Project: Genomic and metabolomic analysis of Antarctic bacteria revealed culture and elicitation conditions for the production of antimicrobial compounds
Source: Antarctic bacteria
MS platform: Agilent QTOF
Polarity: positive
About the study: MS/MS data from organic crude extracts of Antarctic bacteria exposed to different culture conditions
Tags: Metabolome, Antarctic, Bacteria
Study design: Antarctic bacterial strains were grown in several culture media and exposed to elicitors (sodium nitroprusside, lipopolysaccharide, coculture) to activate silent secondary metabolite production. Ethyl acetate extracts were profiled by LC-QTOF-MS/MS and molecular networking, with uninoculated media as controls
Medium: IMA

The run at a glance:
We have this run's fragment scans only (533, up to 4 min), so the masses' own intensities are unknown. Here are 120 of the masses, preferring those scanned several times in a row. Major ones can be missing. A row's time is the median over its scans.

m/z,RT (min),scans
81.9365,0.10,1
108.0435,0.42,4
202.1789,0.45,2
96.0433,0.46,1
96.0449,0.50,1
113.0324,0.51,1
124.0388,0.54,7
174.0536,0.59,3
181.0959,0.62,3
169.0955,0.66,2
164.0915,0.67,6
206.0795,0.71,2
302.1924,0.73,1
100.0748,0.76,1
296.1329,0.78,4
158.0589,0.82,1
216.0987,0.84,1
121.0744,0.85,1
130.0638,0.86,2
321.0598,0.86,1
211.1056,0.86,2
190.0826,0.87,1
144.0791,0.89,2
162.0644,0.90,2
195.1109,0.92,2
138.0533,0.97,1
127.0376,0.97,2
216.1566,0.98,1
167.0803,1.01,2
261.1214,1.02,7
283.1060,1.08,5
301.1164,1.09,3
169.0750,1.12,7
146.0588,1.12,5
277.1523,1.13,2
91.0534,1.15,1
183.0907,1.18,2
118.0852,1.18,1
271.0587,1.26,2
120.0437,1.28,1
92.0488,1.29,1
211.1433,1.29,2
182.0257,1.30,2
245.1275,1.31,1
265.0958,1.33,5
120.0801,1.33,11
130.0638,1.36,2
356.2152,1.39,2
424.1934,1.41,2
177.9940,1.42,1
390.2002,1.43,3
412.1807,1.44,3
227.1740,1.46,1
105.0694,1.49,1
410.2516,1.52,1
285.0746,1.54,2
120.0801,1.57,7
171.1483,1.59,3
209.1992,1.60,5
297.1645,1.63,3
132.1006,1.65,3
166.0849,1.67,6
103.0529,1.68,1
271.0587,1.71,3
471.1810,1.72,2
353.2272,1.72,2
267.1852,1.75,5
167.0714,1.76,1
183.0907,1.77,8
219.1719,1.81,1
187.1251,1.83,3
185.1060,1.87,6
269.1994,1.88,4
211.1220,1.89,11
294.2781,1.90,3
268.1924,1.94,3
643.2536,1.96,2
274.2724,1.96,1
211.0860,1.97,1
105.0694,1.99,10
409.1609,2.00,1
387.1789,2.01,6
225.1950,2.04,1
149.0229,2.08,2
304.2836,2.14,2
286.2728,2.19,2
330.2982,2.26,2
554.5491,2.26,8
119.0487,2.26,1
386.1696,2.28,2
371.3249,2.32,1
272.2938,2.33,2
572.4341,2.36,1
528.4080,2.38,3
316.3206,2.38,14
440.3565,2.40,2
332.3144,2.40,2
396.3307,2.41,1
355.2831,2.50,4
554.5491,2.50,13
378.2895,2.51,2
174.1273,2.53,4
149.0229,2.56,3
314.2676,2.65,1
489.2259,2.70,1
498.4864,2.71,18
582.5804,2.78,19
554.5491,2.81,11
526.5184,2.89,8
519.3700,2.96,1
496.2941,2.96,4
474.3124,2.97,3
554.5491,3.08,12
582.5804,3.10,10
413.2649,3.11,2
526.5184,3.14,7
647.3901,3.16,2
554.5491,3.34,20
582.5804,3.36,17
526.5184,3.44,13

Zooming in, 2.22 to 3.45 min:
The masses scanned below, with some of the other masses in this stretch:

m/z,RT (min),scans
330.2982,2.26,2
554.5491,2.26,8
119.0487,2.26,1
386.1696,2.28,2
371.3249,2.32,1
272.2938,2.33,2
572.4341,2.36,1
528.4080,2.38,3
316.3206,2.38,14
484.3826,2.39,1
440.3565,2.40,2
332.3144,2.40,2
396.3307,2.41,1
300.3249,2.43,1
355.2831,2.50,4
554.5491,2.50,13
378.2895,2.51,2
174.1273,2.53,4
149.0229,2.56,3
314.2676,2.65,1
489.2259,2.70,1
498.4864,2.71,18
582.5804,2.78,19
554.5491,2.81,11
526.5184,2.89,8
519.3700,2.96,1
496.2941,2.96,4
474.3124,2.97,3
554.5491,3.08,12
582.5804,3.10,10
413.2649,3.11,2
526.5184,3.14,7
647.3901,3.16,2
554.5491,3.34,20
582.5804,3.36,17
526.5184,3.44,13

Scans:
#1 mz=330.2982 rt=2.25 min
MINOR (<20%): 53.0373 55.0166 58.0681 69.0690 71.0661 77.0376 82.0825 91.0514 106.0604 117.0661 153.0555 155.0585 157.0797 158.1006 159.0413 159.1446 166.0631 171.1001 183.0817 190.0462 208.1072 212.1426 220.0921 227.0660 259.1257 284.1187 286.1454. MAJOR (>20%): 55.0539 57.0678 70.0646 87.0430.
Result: Tentative composition C19H40NO3+.
Fragment ions: 171.1001 C9H15O3+; 87.0430 C4H7O2+; 77.0376 C6H5+; 69.0690 C5H9+; 55.0539 C4H7+; 53.0373 C4H5+

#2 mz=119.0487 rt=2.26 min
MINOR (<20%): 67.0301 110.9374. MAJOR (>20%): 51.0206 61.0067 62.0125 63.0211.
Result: Composition C8H7O+; not identified further. This scan alone may not settle the call. Much of the strong signal is not assigned to this ion.

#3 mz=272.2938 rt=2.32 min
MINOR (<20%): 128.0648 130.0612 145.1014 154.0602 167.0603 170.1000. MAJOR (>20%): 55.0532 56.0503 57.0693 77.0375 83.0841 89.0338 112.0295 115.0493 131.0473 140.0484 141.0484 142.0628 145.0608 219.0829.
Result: Tentative composition C17H38NO+. This scan alone may not settle the call.

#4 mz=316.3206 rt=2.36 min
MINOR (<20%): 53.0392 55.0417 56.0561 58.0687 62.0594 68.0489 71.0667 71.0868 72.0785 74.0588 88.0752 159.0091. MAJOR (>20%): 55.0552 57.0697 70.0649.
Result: [M+H]+ of C19H41NO2; a weak lead is 2-[2-hydroxyethyl(pentadecyl)amino]ethanol, CCCCCCCCCCCCCCCN(CCO)CCO or something close to it. Likely class: Organonitrogen compounds.
Fragment ions: 88.0752 C4H10NO+; 74.0588 C3H8NO+; 70.0649 C4H8N+; 68.0489 C4H6N+; 62.0594 C2H8NO+; 57.0697 C4H9+; 55.0552 C4H7+

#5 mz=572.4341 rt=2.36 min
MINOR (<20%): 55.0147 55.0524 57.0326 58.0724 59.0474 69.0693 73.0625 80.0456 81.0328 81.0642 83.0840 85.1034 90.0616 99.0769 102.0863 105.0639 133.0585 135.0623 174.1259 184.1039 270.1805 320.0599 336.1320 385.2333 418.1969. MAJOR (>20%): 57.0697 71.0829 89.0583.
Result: Tentative composition C28H62NO10+. This scan alone may not settle the call.
Possible structures for C28H58O10 [M+NH4]+ (probability): 30% CCCCCCCCCCOCCOCCOCCOCCOCCOCCOCCOCCOCCO; 70% none of these
Fragment ions: 89.0583 C4H9O2+; 69.0693 C5H9+; 59.0474 C3H7O+; 57.0697 C4H9+

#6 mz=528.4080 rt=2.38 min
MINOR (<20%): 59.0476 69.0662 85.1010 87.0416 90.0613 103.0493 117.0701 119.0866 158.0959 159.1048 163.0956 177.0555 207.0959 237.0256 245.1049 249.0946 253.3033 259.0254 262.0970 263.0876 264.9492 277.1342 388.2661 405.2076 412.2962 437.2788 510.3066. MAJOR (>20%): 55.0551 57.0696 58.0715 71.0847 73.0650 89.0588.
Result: [M+NH4]+ of C26H54O9; a weak lead is CCCCCCCCCCOCCOCCOCCOCCOCCOCCOCCOCCO or something close to it. Likely class: Organooxygen compounds.
Fragment ions: 249.0946 C10H17O7+; 177.0555 C10H9O3+; 163.0956 C7H15O4+; 158.0959 C11H12N+; 117.0701 C9H9+; 89.0588 C4H9O2+; 85.1010 C6H13+; 73.0650 C4H9O+; 71.0847 C5H11+; 59.0476 C3H7O+; 57.0696 C4H9+; 55.0551 C4H7+

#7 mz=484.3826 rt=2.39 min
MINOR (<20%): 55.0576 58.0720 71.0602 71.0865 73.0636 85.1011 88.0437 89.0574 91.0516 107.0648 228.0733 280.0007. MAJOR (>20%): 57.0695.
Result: [M+NH4]+ of C24H50O8; a weak lead is CCCCCCCCCCOCCOCCOCCOCCOCCOCCOCCO or something close to it. Likely class: Organooxygen compounds. This scan alone may not settle the call.
Fragment ions: 85.1011 C6H13+; 71.0865 C5H11+; 57.0695 C4H9+

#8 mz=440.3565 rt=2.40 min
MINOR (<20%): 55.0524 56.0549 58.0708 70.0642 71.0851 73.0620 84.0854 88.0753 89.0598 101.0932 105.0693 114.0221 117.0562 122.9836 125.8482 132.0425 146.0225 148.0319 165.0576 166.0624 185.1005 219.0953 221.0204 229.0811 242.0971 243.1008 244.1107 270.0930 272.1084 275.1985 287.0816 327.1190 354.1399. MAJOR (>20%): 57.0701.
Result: Likely CCCCCCCCCCOCCOCCOCCOCCOCCOCCO or a close isomer (C22H46O7, [M+NH4]+).
Fragment ions: 105.0693 C8H9+; 89.0598 C4H9O2+; 71.0851 C5H11+; 57.0701 C4H9+

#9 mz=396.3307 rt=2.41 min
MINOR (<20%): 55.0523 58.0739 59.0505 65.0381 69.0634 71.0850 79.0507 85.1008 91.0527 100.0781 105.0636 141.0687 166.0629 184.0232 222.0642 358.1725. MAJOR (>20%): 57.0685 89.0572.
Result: Ion C20H46NO6+, likely [M+NH4]+ of C20H42O6; structure open. Likely class: Organooxygen compounds. This scan alone may not settle the call.
Possible structures for C20H42O6 [M+NH4]+ (probability): 27% 2-[2-[2-[2-(2-decoxyethoxy)ethoxy]ethoxy]ethoxy]ethanol, CCCCCCCCCCOCCOCCOCCOCCOCCO; 4% CCCCCCC(C)CCOCCOCCOCCOCCOCCO; 69% none of these
Fragment ions: 91.0527 C7H7+; 85.1008 C6H13+; 71.0850 C5H11+; 65.0381 C5H5+; 59.0505 C3H7O+; 57.0685 C4H9+

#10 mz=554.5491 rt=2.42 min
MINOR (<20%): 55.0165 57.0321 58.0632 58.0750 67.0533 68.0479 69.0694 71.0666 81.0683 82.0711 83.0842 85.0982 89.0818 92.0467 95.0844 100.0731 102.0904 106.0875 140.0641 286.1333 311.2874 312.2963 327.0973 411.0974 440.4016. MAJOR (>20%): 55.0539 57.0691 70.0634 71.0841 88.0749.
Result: Tentative composition C35H72NO3+.
Fragment ions: 95.0844 C7H11+; 83.0842 C6H11+; 81.0683 C6H9+; 71.0841 C5H11+; 69.0694 C5H9+; 57.0691 C4H9+; 55.0539 C4H7+

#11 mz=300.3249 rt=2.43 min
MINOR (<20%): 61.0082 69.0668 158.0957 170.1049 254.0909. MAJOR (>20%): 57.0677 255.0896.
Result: Tentative composition C19H42NO+. This scan alone may not settle the call. Much of the strong signal is not assigned to this ion.

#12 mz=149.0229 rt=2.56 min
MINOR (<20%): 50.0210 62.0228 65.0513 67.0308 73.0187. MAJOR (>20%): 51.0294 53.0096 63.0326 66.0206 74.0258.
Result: Tentative composition C8H5O3+. Much of the strong signal is not assigned to this ion.

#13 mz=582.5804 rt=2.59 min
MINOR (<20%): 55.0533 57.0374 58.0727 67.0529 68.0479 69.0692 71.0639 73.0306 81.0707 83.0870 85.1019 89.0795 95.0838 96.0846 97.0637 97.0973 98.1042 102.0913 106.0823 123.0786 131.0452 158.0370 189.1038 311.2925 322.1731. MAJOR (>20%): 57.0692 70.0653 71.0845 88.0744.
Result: Ranked ion formulas (unconfirmed): C37H76NO3+ 0.82. If right, neutral C37H75NO3, [M+H]+. Assuming C37H76NO3+: assigned ions: 102.0913 C5H12NO+, 95.0838 C7H11+, 88.0744 C4H10NO+, 85.1019 C6H13+, 81.0707 C6H9+, 71.0845 C5H11+, 70.0653 C4H8N+, 68.0479 C4H6N+, 57.0692 C4H9+, 55.0533 C4H7+.

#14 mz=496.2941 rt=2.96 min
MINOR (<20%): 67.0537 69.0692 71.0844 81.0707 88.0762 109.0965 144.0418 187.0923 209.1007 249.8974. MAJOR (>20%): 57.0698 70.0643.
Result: Tentative composition C28H44NNaO3P+. Another ion of the same compound would help confirm this.
Fragment ions: 81.0707 C6H9+; 71.0844 C5H11+; 70.0643 C4H8N+; 69.0692 C5H9+; 67.0537 C5H7+; 57.0698 C4H9+

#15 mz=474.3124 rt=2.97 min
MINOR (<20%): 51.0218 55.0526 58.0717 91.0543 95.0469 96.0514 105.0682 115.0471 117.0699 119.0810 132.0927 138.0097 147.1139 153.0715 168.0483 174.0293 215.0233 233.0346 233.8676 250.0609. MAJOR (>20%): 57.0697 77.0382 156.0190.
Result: Tentative composition C28H45NO3P+. Likely class: Benzene and substituted derivatives.
Possible structures for C28H44NO3P [M+H]+ (probability): 15% CC(C)(C)c1ccc(OP(N)(=O)Oc2ccc(C(C)(C)C)cc2C(C)(C)C)c(C(C)(C)C)c1 (in silico); 85% none of these
Fragment ions: 250.0609 C12H13NO3P+; 174.0293 C6H9NO3P+; 91.0543 C7H7+; 77.0382 C6H5+; 57.0697 C4H9+

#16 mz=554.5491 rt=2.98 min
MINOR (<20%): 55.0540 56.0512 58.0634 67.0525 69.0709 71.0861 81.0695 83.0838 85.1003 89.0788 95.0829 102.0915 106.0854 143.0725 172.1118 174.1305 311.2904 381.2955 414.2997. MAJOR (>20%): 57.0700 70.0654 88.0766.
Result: Tentative composition C35H72NO3+.
Fragment ions: 85.1003 C6H13+; 83.0838 C6H11+; 81.0695 C6H9+; 71.0861 C5H11+; 69.0709 C5H9+; 57.0700 C4H9+; 55.0540 C4H7+

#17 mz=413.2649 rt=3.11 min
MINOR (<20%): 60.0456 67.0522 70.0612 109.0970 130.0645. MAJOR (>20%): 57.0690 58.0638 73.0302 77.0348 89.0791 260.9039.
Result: Tentative composition C24H38NaO4+. This scan alone may not settle the call.

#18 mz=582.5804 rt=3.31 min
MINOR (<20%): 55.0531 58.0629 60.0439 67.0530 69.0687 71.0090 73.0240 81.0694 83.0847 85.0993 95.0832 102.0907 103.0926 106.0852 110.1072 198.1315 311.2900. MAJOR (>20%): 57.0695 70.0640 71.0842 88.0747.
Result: Ranked ion formulas (unconfirmed): C37H76NO3+ 0.81. If right, neutral C37H75NO3, [M+H]+. Assuming C37H76NO3+: fragment formulas: 102.0907 C5H12NO+, 88.0747 C4H10NO+, 85.0993 C6H13+, 83.0847 C6H11+, 71.0842 C5H11+, 70.0640 C4H8N+, 69.0687 C5H9+, 67.0530 C5H7+, 57.0695 C4H9+, 55.0531 C4H7+.

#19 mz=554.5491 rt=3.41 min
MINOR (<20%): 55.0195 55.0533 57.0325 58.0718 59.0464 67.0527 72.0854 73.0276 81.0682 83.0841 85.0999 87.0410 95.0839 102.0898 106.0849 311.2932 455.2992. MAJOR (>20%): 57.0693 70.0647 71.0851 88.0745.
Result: Tentative composition C35H72NO3+.
Fragment ions: 95.0839 C7H11+; 85.0999 C6H13+; 81.0682 C6H9+; 73.0276 C3H5O2+; 71.0851 C5H11+; 67.0527 C5H7+; 57.0693 C4H9+; 55.0533 C4H7+

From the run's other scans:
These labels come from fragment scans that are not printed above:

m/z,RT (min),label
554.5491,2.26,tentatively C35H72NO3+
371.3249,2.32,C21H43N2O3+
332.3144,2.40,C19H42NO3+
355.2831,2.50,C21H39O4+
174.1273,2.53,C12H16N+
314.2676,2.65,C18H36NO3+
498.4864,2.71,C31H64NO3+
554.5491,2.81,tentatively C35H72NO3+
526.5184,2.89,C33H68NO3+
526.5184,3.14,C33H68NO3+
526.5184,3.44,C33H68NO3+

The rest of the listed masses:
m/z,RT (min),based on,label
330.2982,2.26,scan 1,tentatively C19H40NO3+
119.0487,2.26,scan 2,probably C8H7O+ (the spectrum may be mixed)
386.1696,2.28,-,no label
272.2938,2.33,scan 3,tentatively C17H38NO+
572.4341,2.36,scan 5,"tentatively C28H62NO10+, in a PEG-type series, so probably a contaminant"
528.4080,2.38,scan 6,"tentatively CCCCCCCCCCOCCOCCOCCOCCOCCOCCOCCOCCO or an isomer, C26H54O9 [M+NH4]+, usually a lab contaminant"
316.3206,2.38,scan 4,"tentatively 2-[2-hydroxyethyl(pentadecyl)amino]ethanol or an isomer, C19H41NO2 [M+H]+, usually a lab contaminant"
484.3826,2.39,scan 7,"tentatively CCCCCCCCCCOCCOCCOCCOCCOCCOCCOCCO or an isomer, C24H50O8 [M+NH4]+, usually a lab contaminant"
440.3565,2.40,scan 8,"likely CCCCCCCCCCOCCOCCOCCOCCOCCOCCO or an isomer, C22H46O7 [M+NH4]+, usually a lab contaminant"
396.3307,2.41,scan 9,"probably C20H42O6 [M+NH4]+, in a PEG-type series, so probably a contaminant"
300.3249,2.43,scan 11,tentatively C19H42NO+ (the spectrum may be mixed)
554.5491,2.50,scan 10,tentatively C35H72NO3+
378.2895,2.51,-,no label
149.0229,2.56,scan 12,tentatively C8H5O3+ (the spectrum may be mixed)
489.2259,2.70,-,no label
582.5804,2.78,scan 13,no label
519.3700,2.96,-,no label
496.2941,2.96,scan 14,tentatively C28H44NNaO3P+
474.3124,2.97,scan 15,tentatively C28H45NO3P+
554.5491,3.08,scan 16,tentatively C35H72NO3+
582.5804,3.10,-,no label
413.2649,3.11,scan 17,tentatively C24H38NaO4+
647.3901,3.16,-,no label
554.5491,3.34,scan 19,tentatively C35H72NO3+
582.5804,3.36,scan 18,no label